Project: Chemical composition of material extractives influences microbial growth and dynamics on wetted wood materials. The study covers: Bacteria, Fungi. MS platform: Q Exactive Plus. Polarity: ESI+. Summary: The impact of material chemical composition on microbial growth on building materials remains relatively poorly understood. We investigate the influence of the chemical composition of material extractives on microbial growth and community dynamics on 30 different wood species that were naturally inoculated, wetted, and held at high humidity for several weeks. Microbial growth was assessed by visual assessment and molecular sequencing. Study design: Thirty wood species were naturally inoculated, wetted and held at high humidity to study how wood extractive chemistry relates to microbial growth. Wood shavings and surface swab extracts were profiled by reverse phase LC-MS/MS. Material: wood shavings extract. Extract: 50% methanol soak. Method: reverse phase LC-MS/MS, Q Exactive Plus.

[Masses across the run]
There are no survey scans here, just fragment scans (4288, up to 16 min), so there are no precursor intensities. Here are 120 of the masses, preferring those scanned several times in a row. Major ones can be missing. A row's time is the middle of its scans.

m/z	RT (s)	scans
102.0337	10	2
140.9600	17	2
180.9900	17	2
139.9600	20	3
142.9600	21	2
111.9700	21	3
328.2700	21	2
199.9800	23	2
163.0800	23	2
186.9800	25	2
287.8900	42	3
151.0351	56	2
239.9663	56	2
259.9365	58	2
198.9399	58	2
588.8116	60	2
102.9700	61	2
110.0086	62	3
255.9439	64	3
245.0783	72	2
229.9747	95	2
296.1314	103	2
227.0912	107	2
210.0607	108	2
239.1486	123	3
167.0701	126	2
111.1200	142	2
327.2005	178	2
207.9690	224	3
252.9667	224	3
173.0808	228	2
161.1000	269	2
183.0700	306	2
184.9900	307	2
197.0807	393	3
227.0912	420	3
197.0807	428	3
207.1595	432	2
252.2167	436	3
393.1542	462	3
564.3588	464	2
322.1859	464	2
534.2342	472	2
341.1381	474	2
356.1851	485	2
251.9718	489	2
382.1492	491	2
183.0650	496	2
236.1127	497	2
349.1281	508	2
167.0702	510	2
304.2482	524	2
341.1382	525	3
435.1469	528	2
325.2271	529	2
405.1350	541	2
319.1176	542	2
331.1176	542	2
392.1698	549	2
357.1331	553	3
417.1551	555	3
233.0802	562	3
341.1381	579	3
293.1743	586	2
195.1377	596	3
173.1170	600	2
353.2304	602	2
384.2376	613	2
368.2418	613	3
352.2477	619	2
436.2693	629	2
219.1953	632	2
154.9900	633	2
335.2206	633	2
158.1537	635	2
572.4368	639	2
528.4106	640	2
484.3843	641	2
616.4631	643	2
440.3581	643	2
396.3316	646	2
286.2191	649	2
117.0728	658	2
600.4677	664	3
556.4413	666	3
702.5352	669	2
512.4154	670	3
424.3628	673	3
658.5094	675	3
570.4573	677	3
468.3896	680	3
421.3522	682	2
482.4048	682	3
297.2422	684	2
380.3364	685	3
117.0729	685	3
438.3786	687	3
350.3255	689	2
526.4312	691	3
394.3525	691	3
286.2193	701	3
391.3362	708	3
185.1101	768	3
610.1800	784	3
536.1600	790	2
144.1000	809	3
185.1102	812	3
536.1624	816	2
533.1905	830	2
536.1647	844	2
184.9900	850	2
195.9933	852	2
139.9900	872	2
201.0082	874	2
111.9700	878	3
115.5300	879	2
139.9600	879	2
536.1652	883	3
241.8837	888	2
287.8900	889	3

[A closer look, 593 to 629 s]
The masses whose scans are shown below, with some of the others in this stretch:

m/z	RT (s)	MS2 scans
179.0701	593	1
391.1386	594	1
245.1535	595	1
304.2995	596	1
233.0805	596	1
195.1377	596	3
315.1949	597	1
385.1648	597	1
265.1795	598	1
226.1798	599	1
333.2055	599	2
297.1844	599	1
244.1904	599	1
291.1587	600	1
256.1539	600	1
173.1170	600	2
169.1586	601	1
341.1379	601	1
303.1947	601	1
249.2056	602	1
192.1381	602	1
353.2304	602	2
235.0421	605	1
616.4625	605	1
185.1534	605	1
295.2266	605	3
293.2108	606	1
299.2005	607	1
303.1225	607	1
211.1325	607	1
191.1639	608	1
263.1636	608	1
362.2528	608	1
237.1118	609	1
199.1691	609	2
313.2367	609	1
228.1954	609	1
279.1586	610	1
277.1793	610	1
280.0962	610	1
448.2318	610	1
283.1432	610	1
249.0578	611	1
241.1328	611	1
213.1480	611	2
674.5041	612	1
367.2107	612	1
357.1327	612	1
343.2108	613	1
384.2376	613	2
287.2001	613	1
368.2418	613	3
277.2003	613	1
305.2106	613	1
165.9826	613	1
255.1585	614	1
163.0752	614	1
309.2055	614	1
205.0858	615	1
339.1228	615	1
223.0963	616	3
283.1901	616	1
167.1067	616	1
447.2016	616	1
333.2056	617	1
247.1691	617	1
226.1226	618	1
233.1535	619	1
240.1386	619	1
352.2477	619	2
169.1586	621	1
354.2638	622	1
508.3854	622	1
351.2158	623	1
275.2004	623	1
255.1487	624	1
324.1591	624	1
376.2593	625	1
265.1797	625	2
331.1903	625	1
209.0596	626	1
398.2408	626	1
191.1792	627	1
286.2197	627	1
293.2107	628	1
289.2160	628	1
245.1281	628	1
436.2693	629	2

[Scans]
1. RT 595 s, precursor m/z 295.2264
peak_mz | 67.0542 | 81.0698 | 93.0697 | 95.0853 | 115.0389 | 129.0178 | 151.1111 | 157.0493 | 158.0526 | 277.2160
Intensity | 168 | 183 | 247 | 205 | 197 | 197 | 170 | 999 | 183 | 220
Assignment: Likely formula C18H30O3 ([M+H]+, ion C18H31O3+).
Fragment ions:
- 277.2160 C18H29O2+ (loss of H2O)
- 151.1111 C10H15O+
- 115.0389 C5H7O3+
- 95.0853 C7H11+
- 93.0697 C7H9+
- 81.0698 C6H9+
- 67.0542 C5H7+

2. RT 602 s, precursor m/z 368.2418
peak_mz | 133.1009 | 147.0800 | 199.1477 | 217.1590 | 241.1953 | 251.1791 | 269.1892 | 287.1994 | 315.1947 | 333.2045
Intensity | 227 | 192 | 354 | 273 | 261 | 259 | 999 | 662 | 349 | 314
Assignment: Likely formula C20H30O5 ([M+NH4]+, ion C20H34NO5+).
Fragment ions:
- 333.2045 C20H29O4+ (loss of H2O + NH3)
- 315.1947 C20H27O3+ (loss of 2 H2O + NH3)
- 287.1994 C19H27O2+
- 269.1892 C19H25O+
- 251.1791 C19H23+
- 241.1953 C18H25+
- 217.1590 C15H21O+
- 199.1477 C15H19+
- 147.0800 C10H11O+
- 133.1009 C10H13+

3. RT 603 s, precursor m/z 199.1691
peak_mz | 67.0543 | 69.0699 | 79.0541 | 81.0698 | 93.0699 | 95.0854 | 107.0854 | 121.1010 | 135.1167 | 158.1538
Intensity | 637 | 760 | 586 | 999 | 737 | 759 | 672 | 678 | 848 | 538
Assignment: Ion formula C12H23O2+; adduct and structure open.
Fragment ions:
- 135.1167 C10H15+
- 121.1010 C9H13+
- 107.0854 C8H11+
- 95.0854 C7H11+
- 93.0699 C7H9+
- 81.0698 C6H9+
- 79.0541 C6H7+
- 69.0699 C5H9+
- 67.0543 C5H7+

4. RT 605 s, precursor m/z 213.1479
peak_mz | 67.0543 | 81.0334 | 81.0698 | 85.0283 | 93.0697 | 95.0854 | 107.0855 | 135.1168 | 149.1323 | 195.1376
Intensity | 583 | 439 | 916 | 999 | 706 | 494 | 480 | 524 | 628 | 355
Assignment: Ion formula C12H21O3+; adduct and structure open.
Fragment ions:
- 195.1376 C12H19O2+ (loss of H2O)
- 149.1323 C11H17+ (loss of CH2O2 + H2O)
- 135.1168 C10H15+ (loss of C2H6O3)
- 107.0855 C8H11+
- 95.0854 C7H11+
- 93.0697 C7H9+
- 85.0283 C4H5O2+
- 81.0698 C6H9+
- 81.0334 C5H5O+
- 67.0543 C5H7+

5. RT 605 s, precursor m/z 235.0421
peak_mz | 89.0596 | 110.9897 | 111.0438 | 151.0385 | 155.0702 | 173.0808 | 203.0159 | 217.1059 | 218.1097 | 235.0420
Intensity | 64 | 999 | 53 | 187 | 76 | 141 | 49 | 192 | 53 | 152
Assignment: Ion formula probably C12H11O3S+.
Fragment ions:
- 235.0420 precursor
- 203.0159 C11H7O2S+ (loss of CH4O)
- 151.0385 C8H7O3+ (loss of C4H4S)
- 111.0438 C6H7O2+
- 110.9897 C5H3OS+

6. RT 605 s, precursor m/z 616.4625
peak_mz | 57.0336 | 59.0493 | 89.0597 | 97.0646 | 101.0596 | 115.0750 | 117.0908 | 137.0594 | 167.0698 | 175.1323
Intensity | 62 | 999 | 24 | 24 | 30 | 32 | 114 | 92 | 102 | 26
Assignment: [M+NH4]+ of C30H62O11, probably PPG (10), CC(O)COC(C)COC(C)COC(C)COC(C)COC(C)COC(C)COC(C)COC(C)COC(C)CO.
Possible structures for C30H62O11 [M+NH4]+ (probability):
- PPG (10), CC(O)COC(C)COC(C)COC(C)COC(C)COC(C)COC(C)COC(C)COC(C)COC(C)CO (0.78)
- CC(O)COC(C)COC(C)COC(C)COC(C)COCC(C)OCC(C)OCC(C)OCC(C)OCC(C)O (0.06)
- something else (0.16)
Fragment ions:
- 167.0698 C9H11O3+
- 137.0594 C8H9O2+
- 117.0908 C6H13O2+
- 59.0493 C3H7O+
- 57.0336 C3H5O+

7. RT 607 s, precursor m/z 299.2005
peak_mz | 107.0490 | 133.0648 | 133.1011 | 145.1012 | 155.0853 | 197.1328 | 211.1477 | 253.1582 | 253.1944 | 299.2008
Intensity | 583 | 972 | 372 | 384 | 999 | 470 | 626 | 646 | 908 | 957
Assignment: Ion formula C20H27O2+; adduct and structure open.
Fragment ions:
- 299.2008 precursor
- 253.1944 C19H25+ (loss of CH2O2)
- 253.1582 C18H21O+ (loss of C2H6O)
- 211.1477 C16H19+ (loss of C4H8O2)
- 197.1328 C15H17+
- 155.0853 C12H11+
- 145.1012 C11H13+
- 133.1011 C10H13+
- 133.0648 C9H9O+
- 107.0490 C7H7O+

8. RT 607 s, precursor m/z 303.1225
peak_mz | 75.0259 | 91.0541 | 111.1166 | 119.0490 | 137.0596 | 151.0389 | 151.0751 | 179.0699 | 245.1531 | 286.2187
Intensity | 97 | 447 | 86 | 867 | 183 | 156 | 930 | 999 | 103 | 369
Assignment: Likely formula C17H18O5 ([M+H]+, ion C17H19O5+). Likely class: Stilbenes.
Possible structures for C17H18O5 [M+H]+ (probability):
- 1,2-bis(4-hydroxy-3-methoxyphenyl)propan-1-one, COc1cc(C(=O)C(C)c2ccc(O)c(OC)c2)ccc1O (0.12)
- something else (0.88)
Fragment ions:
- 179.0699 C10H11O3+
- 151.0751 C9H11O2+
- 151.0389 C8H7O3+
- 137.0596 C8H9O2+
- 119.0490 C8H7O+
- 91.0541 C7H7+

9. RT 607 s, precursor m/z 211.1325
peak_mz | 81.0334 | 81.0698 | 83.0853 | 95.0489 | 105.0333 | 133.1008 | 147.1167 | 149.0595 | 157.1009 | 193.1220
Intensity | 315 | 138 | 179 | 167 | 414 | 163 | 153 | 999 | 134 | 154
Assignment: Precursor ion composition C12H19O3+; no structure assigned.
Fragment ions:
- 193.1220 C12H17O2+ (loss of H2O)
- 157.1009 C12H13+ (loss of 3 H2O)
- 149.0595 C9H9O2+
- 147.1167 C11H15+ (loss of CH2O2 + H2O)
- 133.1008 C10H13+ (loss of C2H6O3)
- 105.0333 C7H5O+
- 95.0489 C6H7O+
- 83.0853 C6H11+
- 81.0698 C6H9+
- 81.0334 C5H5O+

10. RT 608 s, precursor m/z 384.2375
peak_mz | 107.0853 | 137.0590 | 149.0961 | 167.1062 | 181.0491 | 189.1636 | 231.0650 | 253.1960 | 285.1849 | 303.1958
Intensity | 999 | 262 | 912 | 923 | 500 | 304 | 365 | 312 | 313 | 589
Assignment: Likely formula C20H30O6 ([M+NH4]+, ion C20H34NO6+).
Fragment ions:
- 303.1958 C19H27O3+
- 285.1849 C19H25O2+
- 253.1960 C19H25+
- 189.1636 C14H21+
- 181.0491 C9H9O4+
- 167.1062 C10H15O2+
- 149.0961 C10H13O+
- 137.0590 C8H9O2+
- 107.0853 C8H11+

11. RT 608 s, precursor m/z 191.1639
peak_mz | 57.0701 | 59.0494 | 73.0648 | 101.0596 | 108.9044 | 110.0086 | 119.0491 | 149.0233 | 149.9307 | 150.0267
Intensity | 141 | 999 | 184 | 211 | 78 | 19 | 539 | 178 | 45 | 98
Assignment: Likely formula C10H22O3 ([M+H]+, ion C10H23O3+).
Possible structures for C10H22O3 [M+H]+ (probability):
- 1-(1-butoxypropan-2-yloxy)propan-2-ol, CCCCOCC(C)OCC(C)O (0.17)
- 3-(3-butoxypropoxy)propan-1-ol, CCCCOCCCOCCCO (in silico) (0.03)
- something else (0.80)
Fragment ions:
- 101.0596 C5H9O2+
- 73.0648 C4H9O+
- 59.0494 C3H7O+
- 57.0701 C4H9+

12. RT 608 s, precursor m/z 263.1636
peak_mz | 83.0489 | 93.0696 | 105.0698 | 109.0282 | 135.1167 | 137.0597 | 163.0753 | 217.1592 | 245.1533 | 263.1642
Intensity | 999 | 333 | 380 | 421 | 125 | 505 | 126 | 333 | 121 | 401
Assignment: Ion formula C16H23O3+; adduct and structure open.
Fragment ions:
- 263.1642 precursor
- 245.1533 C16H21O2+ (loss of H2O)
- 217.1592 C15H21O+ (loss of CH2O2)
- 163.0753 C10H11O2+
- 137.0597 C8H9O2+
- 135.1167 C10H15+
- 109.0282 C6H5O2+
- 105.0698 C8H9+
- 93.0696 C7H9+
- 83.0489 C5H7O+

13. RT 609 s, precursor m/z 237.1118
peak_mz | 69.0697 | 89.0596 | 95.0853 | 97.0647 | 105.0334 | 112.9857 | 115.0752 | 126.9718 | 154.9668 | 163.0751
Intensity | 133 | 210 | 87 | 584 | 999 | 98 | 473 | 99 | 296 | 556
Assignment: Likely formula C13H16O4 ([M+H]+, ion C13H17O4+).
Fragment ions:
- 163.0751 C10H11O2+ (loss of C3H6O2)
- 115.0752 C6H11O2+
- 105.0334 C7H5O+
- 97.0647 C6H9O+
- 95.0853 C7H11+
- 89.0596 C4H9O2+
- 69.0697 C5H9+

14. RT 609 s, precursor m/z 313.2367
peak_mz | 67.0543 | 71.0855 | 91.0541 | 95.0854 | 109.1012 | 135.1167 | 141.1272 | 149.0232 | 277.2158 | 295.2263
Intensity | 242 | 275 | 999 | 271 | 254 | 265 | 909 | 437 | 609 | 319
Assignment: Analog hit: FA 18:2;O3 | [M+H-H2O]+ | delta +2.0157 | +H2. (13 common, 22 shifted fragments) Ion formula C18H33O4+. The formula is firmer than the structure.
Fragment ions:
- 295.2263 C18H31O3+ (loss of H2O)
- 277.2158 C18H29O2+ (loss of 2 H2O)
- 135.1167 C10H15+
- 109.1012 C8H13+
- 95.0854 C7H11+
- 91.0541 C7H7+
- 71.0855 C5H11+
- 67.0543 C5H7+

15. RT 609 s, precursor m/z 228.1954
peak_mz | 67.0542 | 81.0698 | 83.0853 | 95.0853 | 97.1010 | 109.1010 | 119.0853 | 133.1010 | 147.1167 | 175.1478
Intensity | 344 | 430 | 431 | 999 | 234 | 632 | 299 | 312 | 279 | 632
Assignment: Ion formula C13H26NO2+; adduct and structure open.
Fragment ions:
- 175.1478 C13H19+ (loss of 2 H2O + NH3)
- 147.1167 C11H15+
- 133.1010 C10H13+
- 119.0853 C9H11+
- 109.1010 C8H13+
- 97.1010 C7H13+
- 95.0853 C7H11+
- 83.0853 C6H11+
- 81.0698 C6H9+
- 67.0542 C5H7+

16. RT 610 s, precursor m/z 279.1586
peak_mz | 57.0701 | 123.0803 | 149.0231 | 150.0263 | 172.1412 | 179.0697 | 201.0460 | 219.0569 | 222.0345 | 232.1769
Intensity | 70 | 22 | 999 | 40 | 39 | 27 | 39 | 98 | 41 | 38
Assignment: Likely Dibutyl phthalate, CCCCOC(=O)c1ccccc1C(=O)OCCCC or a close isomer (C16H22O4, [M+H]+).
Fragment ions:
- 149.0231 C8H5O3+
- 57.0701 C4H9+

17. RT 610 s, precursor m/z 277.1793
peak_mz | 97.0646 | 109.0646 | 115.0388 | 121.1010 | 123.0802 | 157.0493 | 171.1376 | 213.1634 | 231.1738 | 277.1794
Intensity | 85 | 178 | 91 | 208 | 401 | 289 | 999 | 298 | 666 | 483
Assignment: Ion formula C17H25O3+; adduct and structure open.
Fragment ions:
- 277.1794 precursor
- 231.1738 C16H23O+ (loss of CH2O2)
- 213.1634 C16H21+ (loss of CH2O2 + H2O)
- 171.1376 C10H19O2+
- 123.0802 C8H11O+
- 121.1010 C9H13+
- 115.0388 C5H7O3+
- 109.0646 C7H9O+
- 97.0646 C6H9O+

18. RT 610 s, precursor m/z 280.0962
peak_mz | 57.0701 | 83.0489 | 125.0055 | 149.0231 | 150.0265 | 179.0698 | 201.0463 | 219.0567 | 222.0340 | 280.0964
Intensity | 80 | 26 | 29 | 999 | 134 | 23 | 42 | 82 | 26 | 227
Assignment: Fragments with one fitting formula: 57.0701 C4H9+.

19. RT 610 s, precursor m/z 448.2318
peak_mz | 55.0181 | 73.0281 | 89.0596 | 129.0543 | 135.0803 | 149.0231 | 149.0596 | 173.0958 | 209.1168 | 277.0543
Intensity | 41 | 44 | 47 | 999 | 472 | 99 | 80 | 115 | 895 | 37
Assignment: Likely formula C24H30O7 ([M+NH4]+, ion C24H34NO7+).
Possible structures for C24H30O7 [M+NH4]+ (probability):
- C=CC(=O)OCC(O)COc1ccc(C(C)(C)c2ccc(OCC(O)CO)cc2)cc1 (in silico) (0.20)
- something else (0.80)
Fragment ions:
- 209.1168 C12H17O3+
- 173.0958 C12H13O+
- 149.0596 C9H9O2+
- 149.0231 C8H5O3+
- 135.0803 C9H11O+
- 129.0543 C6H9O3+
- 73.0281 C3H5O2+
- 55.0181 C3H3O+

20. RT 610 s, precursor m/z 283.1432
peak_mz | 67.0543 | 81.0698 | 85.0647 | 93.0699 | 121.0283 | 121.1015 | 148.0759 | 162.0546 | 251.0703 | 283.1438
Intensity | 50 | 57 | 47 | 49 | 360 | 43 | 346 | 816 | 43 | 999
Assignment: Tentatively N-[4-[4-(dimethylamino)benzoyl]phenyl]acetamide, CC(=O)Nc1ccc(C(=O)c2ccc(N(C)C)cc2)cc1 (C17H18N2O2, [M+H]+).
Possible structures for C17H18N2O2 [M+H]+ (probability):
- N-[4-[4-(dimethylamino)benzoyl]phenyl]acetamide, CC(=O)Nc1ccc(C(=O)c2ccc(N(C)C)cc2)cc1 (0.52)
- something else (0.48)
Fragment ions:
- 283.1438 precursor
- 162.0546 C9H8NO2+
- 148.0759 C9H10NO+
- 121.1015 C9H13+
- 121.0283 C7H5O2+
- 93.0699 C7H9+
- 85.0647 C5H9O+
- 81.0698 C6H9+
- 67.0543 C5H7+

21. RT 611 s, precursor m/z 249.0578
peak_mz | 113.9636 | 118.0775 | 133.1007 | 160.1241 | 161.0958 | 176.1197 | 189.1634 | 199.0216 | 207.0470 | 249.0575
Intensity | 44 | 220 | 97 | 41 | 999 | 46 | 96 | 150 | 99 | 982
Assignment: Precursor ion composition C13H13O3S+; no structure assigned.
Fragment ions:
- 249.0575 precursor
- 207.0470 C11H11O2S+ (loss of C2H2O)
- 199.0216 C12H7OS+
- 161.0958 C11H13O+ (loss of C2O2S)
- 133.1007 C10H13+
- 118.0775 C9H10+•

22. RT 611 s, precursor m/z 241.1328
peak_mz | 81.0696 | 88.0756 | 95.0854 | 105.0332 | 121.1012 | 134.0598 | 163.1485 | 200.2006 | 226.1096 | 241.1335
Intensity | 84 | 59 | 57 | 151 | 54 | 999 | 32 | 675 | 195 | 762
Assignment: Likely formula C15H16N2O ([M+H]+, ion C15H17N2O+).
Possible structures for C15H16N2O [M+H]+ (probability):
- bis[4-(methylamino)phenyl]methanone, CNc1ccc(C(=O)c2ccc(NC)cc2)cc1 (0.35)
- 1,3-Dimethyl-1,3-diphenylurea, CN(C(=O)N(C)c1ccccc1)c1ccccc1 (0.12)
- something else (0.53)
Fragment ions:
- 241.1335 precursor
- 226.1096 C14H14N2O+•
- 134.0598 C8H8NO+
- 121.1012 C9H13+
- 105.0332 C7H5O+
- 95.0854 C7H11+
- 88.0756 C4H10NO+
- 81.0696 C6H9+

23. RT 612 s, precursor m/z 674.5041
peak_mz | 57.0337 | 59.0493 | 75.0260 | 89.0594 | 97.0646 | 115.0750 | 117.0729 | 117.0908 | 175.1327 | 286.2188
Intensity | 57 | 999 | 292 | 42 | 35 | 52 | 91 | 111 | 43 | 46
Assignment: [M+NH4]+ of C33H68O12, probably PPG (11), CC(O)COC(C)COC(C)COC(C)COC(C)COC(C)COC(C)COC(C)COC(C)COC(C)COC(C)CO. Likely class: Organooxygen compounds.
Possible structures for C33H68O12 [M+NH4]+ (probability):
- PPG (11), CC(O)COC(C)COC(C)COC(C)COC(C)COC(C)COC(C)COC(C)COC(C)COC(C)COC(C)CO (0.84)
- something else (0.16)
Fragment ions:
- 175.1327 C9H19O3+
- 117.0908 C6H13O2+
- 115.0750 C6H11O2+
- 89.0594 C4H9O2+ (*COC(C)CO)
- 59.0493 C3H7O+
- 57.0337 C3H5O+

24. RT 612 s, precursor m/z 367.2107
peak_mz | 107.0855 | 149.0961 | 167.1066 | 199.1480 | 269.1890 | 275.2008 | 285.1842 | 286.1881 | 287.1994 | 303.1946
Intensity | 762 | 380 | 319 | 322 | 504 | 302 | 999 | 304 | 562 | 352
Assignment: Likely formula C20H30O6 ([M+H]+, ion C20H31O6+).
Fragment ions:
- 303.1946 C19H27O3+ (loss of CH2O2 + H2O)
- 287.1994 C19H27O2+ (loss of CH4O4)
- 285.1842 C19H25O2+
- 275.2008 C18H27O2+ (loss of C2H4O4)
- 269.1890 C19H25O+
- 199.1480 C15H19+
- 167.1066 C10H15O2+
- 149.0961 C10H13O+
- 107.0855 C8H11+

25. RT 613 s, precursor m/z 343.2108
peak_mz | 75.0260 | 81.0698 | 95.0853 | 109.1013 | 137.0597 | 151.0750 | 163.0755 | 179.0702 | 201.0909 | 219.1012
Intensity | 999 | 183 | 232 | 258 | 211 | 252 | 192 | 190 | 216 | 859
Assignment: Fragments with one fitting formula: 109.1013 C8H13+, 95.0853 C7H11+, 81.0698 C6H9+.

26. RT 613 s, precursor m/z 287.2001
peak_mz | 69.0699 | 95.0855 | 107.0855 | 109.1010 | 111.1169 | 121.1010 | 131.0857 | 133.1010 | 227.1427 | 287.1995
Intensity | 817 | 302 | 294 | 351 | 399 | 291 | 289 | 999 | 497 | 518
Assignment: Ion formula C19H27O2+; adduct and structure open.
Fragment ions:
- 287.1995 precursor
- 227.1427 C16H19O+ (loss of C3H8O)
- 133.1010 C10H13+
- 131.0857 C10H11+
- 121.1010 C9H13+
- 111.1169 C8H15+
- 109.1010 C8H13+
- 107.0855 C8H11+
- 95.0855 C7H11+
- 69.0699 C5H9+

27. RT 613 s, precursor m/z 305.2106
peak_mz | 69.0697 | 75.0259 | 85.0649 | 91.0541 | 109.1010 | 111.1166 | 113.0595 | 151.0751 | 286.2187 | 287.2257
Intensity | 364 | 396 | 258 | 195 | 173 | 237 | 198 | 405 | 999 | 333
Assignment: Likely formula C19H28O3 ([M+H]+, ion C19H29O3+).
Fragment ions:
- 151.0751 C9H11O2+
- 113.0595 C6H9O2+
- 111.1166 C8H15+
- 109.1010 C8H13+
- 91.0541 C7H7+
- 85.0649 C5H9O+
- 69.0697 C5H9+

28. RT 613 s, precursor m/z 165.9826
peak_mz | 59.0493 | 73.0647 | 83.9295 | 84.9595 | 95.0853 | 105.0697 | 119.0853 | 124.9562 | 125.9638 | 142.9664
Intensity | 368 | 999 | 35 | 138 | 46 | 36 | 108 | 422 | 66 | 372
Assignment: Unassigned.

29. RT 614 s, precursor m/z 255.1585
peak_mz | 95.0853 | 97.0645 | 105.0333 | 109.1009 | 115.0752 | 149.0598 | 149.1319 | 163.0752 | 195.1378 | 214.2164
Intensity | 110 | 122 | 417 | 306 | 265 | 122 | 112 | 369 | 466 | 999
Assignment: Likely formula C14H22O4 ([M+H]+, ion C14H23O4+). A better scan would help confirm this.
Fragment ions:
- 195.1378 C12H19O2+ (loss of C2H4O2)
- 149.1319 C11H17+
- 115.0752 C6H11O2+
- 109.1009 C8H13+
- 105.0333 C7H5O+
- 97.0645 C6H9O+
- 95.0853 C7H11+

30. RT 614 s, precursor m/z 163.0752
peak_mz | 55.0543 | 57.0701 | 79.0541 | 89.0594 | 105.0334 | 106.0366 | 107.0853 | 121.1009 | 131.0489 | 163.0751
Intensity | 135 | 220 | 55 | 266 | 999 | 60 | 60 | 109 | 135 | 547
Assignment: Ion formula C10H11O2+; adduct and structure open.
Fragment ions:
- 163.0751 precursor
- 131.0489 C9H7O+ (loss of CH4O)
- 107.0853 C8H11+ (loss of C2O2)
- 105.0334 C7H5O+ (loss of C3H6O)
- 79.0541 C6H7+ (loss of C4H4O2)
- 55.0543 C4H7+

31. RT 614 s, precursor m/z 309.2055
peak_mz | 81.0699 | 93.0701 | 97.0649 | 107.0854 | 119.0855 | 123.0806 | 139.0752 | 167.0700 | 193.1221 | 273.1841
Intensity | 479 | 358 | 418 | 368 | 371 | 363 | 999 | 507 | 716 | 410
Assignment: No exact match. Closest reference: FA 18:3;O2 ([M+H-H2O]+ 293.2111), shifted by +15.9949 (+O). (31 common, 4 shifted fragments) That gives C18H29O4+. The formula is firmer than the structure.
Fragment ions:
- 193.1221 C12H17O2+
- 139.0752 C8H11O2+
- 123.0806 C8H11O+
- 119.0855 C9H11+
- 107.0854 C8H11+
- 97.0649 C6H9O+
- 93.0701 C7H9+
- 81.0699 C6H9+

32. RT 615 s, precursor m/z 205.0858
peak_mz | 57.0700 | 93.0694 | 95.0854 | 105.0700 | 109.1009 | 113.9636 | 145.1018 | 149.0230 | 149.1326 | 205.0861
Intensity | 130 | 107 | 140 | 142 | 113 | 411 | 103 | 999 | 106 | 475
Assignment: Ion formula C12H13O3+; adduct and structure open.
Possible structures for C12H14O4 [M+H-H2O]+ (probability):
- Monobutyl phthalate, CCCCOC(=O)c1ccccc1C(=O)O (0.19)
- something else (0.81)
Fragment ions:
- 205.0861 precursor
- 149.0230 C8H5O3+ (loss of C4H8)
- 105.0700 C8H9+
- 93.0694 C7H9+
- 57.0700 C4H9+

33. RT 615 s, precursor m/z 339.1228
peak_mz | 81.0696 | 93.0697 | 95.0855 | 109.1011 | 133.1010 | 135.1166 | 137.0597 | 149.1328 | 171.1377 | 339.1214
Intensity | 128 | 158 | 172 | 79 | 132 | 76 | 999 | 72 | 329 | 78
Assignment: Ion formula probably C20H19O5+.
Fragment ions:
- 339.1214 precursor
- 137.0597 C8H9O2+
- 133.1010 C10H13+
- 109.1011 C8H13+
- 95.0855 C7H11+
- 93.0697 C7H9+
- 81.0696 C6H9+

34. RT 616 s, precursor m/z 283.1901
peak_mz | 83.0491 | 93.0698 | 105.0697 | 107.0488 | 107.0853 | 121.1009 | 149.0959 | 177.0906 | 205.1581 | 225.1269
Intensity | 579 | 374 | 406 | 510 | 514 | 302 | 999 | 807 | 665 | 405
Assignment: Likely formula C16H26O4 ([M+H]+, ion C16H27O4+).
Fragment ions:
- 205.1581 C14H21O+ (loss of C2H6O3)
- 149.0959 C10H13O+
- 121.1009 C9H13+
- 107.0853 C8H11+
- 107.0488 C7H7O+
- 105.0697 C8H9+
- 93.0698 C7H9+
- 83.0491 C5H7O+

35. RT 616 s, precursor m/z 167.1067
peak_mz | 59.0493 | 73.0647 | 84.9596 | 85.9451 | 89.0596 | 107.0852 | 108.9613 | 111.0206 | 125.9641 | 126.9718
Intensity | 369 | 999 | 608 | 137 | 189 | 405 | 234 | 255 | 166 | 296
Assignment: Ion formula C10H15O2+; adduct and structure open.
Fragment ions:
- 107.0852 C8H11+ (loss of C2H4O2)
- 73.0647 C4H9O+ (loss of C6H6O)
- 59.0493 C3H7O+

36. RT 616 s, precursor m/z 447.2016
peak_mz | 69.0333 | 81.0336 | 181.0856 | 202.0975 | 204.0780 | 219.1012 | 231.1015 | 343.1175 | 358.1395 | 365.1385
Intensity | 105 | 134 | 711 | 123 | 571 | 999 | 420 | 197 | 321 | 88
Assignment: Formula C24H30O8, ion [M+H]+. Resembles epiyangambin (COc1cc(C2OCC3C(c4cc(OC)c(OC)c(OC)c4)OCC23)cc(OC)c1OC) but not peak for peak; possibly an isomer.
Fragment ions:
- 365.1385 C22H21O5+
- 358.1395 C20H22O6+•
- 343.1175 C19H19O6+
- 231.1015 C14H15O3+
- 219.1012 C13H15O3+
- 204.0780 C12H12O3+•
- 202.0975 C13H14O2+•
- 181.0856 C10H13O3+
- 81.0336 C5H5O+

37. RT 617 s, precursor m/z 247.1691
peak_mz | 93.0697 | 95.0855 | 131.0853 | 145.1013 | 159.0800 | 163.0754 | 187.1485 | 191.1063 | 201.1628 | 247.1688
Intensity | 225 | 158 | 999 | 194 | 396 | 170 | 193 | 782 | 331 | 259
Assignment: Ion formula C16H23O2+; adduct and structure open.
Fragment ions:
- 247.1688 precursor
- 201.1628 C15H21+ (loss of CH2O2)
- 191.1063 C12H15O2+ (loss of C4H8)
- 187.1485 C14H19+ (loss of C2H4O2)
- 163.0754 C10H11O2+ (loss of C6H12)
- 159.0800 C11H11O+ (loss of C5H12O)
- 145.1013 C11H13+
- 131.0853 C10H11+
- 95.0855 C7H11+
- 93.0697 C7H9+

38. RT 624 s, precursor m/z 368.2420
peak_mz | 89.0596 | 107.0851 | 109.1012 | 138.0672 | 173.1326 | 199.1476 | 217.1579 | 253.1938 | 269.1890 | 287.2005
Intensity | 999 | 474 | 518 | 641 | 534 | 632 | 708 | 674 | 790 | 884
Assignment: Likely formula C20H30O5 ([M+NH4]+, ion C20H34NO5+).
Possible structures for C20H30O5 [M+NH4]+ (probability):
- CC1C(=O)C23CC(O)C4C(C)(C(=O)O)CCCC4(C)C2(O)CCC1C3 (0.16)
- CC(C)C1(OO)C=C2C(=O)CC3C(C)(C(=O)O)CCCC3(C)C2CC1 (0.12)
- CC(C)C12CCC3(OO1)C(=CCC1C(C)(C(=O)O)CCCC13C)C2O (0.06)
- something else (0.66)
Fragment ions:
- 287.2005 C19H27O2+
- 269.1890 C19H25O+
- 253.1938 C19H25+
- 217.1579 C15H21O+
- 199.1476 C15H19+
- 173.1326 C13H17+
- 138.0672 C8H10O2+•
- 109.1012 C8H13+
- 107.0851 C8H11+

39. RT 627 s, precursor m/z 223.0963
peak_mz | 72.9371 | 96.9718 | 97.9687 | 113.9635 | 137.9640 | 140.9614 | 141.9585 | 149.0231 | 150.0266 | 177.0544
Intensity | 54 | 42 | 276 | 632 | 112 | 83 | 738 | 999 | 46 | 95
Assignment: Tentatively Diethyl phthalate, CCOC(=O)c1ccccc1C(=O)OCC (C12H14O4, [M+H]+). Some main peaks are unassigned, so the spectrum may be mixed.

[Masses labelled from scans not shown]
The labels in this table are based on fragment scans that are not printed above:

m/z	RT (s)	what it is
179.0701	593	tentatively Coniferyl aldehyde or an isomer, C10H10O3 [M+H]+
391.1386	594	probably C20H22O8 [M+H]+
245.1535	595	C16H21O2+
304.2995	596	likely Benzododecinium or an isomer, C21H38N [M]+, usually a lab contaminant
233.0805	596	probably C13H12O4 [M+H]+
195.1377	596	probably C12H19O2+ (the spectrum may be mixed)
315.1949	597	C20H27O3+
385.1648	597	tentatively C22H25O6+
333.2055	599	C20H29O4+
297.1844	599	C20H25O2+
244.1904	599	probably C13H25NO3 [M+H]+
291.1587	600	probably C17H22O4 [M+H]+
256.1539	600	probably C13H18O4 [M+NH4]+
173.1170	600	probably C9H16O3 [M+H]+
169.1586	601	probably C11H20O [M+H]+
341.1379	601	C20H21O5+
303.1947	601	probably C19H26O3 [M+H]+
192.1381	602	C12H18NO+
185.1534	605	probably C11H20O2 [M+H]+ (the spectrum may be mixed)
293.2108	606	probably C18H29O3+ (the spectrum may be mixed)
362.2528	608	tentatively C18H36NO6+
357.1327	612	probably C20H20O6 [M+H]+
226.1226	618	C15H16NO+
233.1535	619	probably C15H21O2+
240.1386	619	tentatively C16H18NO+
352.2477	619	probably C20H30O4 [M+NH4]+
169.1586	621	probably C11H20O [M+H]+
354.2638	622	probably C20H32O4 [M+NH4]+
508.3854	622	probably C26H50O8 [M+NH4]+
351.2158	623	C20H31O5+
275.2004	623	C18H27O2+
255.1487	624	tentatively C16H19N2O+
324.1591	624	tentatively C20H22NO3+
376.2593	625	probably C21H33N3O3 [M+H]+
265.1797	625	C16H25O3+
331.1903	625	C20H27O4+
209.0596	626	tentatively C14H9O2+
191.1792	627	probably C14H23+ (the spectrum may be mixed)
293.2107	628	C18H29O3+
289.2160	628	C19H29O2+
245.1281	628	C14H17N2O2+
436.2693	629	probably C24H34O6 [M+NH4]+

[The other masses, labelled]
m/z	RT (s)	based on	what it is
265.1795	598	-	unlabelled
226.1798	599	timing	probably [M+H-H2O]+ of the molecule that gives 244.1904 (C13H25NO3)
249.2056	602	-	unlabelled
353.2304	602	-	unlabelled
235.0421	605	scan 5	tentatively C12H11O3S+
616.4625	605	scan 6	likely PPG (10), C30H62O11 [M+NH4]+, usually a lab contaminant
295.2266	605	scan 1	probably C18H30O3 [M+H]+
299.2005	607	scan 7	C20H27O2+
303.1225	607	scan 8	probably C17H18O5 [M+H]+
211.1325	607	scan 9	C12H19O3+
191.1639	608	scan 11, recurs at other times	probably C10H22O3 [M+H]+ (perhaps background, or a peak's tail)
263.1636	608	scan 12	C16H23O3+
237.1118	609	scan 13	probably C13H16O4 [M+H]+
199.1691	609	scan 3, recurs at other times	C12H23O2+ (perhaps background, or a peak's tail)
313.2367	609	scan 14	C18H33O4+
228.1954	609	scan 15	C13H26NO2+
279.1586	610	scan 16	likely Dibutyl phthalate or an isomer, C16H22O4 [M+H]+, usually a lab contaminant
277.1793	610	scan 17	C17H25O3+
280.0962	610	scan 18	unlabelled
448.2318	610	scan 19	probably C24H30O7 [M+NH4]+
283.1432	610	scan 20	tentatively N-[4-[4-(dimethylamino)benzoyl]phenyl]acetamide, C17H18N2O2 [M+H]+
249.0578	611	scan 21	C13H13O3S+
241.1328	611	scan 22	probably C15H16N2O [M+H]+
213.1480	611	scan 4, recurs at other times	C12H21O3+ (perhaps background, or a peak's tail)
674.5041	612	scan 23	likely PPG (11), C33H68O12 [M+NH4]+, usually a lab contaminant
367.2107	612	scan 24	probably C20H30O6 [M+H]+
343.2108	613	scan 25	unlabelled
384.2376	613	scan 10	probably C20H30O6 [M+NH4]+
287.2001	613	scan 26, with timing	probably [M+H-H2O]+ of the molecule that gives 305.2106 (C19H28O3)
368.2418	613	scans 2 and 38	probably C20H30O5 [M+NH4]+
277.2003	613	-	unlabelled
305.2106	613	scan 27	probably C19H28O3 [M+H]+
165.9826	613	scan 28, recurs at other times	unlabelled (perhaps background, or a peak's tail)
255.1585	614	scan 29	probably C14H22O4 [M+H]+
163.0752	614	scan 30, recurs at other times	C10H11O2+ (perhaps background, or a peak's tail)
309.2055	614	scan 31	C18H29O4+
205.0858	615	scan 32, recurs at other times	C12H13O3+ (perhaps background, or a peak's tail)
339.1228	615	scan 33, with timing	probably [M+H-H2O]+ of the molecule that gives 357.1327 (C20H20O6)
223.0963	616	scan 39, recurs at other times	tentatively Diethyl phthalate, C12H14O4 [M+H]+ (the spectrum may be mixed), usually a lab contaminant (perhaps background, or a peak's tail)
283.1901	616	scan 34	probably C16H26O4 [M+H]+
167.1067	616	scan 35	C10H15O2+
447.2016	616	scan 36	tentatively epiyangambin or an isomer, C24H30O8 [M+H]+
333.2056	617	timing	probably [M+H-H2O]+ of the molecule that gives 368.2418 (C20H30O5)
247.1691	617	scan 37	C16H23O2+
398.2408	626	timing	probably [M+Na]+ of the molecule that gives 376.2593 (C21H33N3O3)
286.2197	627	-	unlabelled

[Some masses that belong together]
- At 599 s, 2 masses probably come from one molecule, C13H25NO3: 244.1904 [M+H]+ and 226.1798 [M+H-H2O]+.
- At 612 s, 2 masses probably come from one molecule, C20H20O6: 357.1327 [M+H]+ and 339.1228 [M+H-H2O]+.
- At 613 s, 2 masses probably come from one molecule, C20H30O5: 368.2418 [M+NH4]+ and 333.2056 [M+H-H2O]+.
- At 613 s, 2 masses probably come from one molecule, C19H28O3: 305.2106 [M+H]+ and 287.2001 [M+H-H2O]+.
- At 625 s, 2 masses probably come from one molecule, C21H33N3O3: 376.2593 [M+H]+ and 398.2408 [M+Na]+.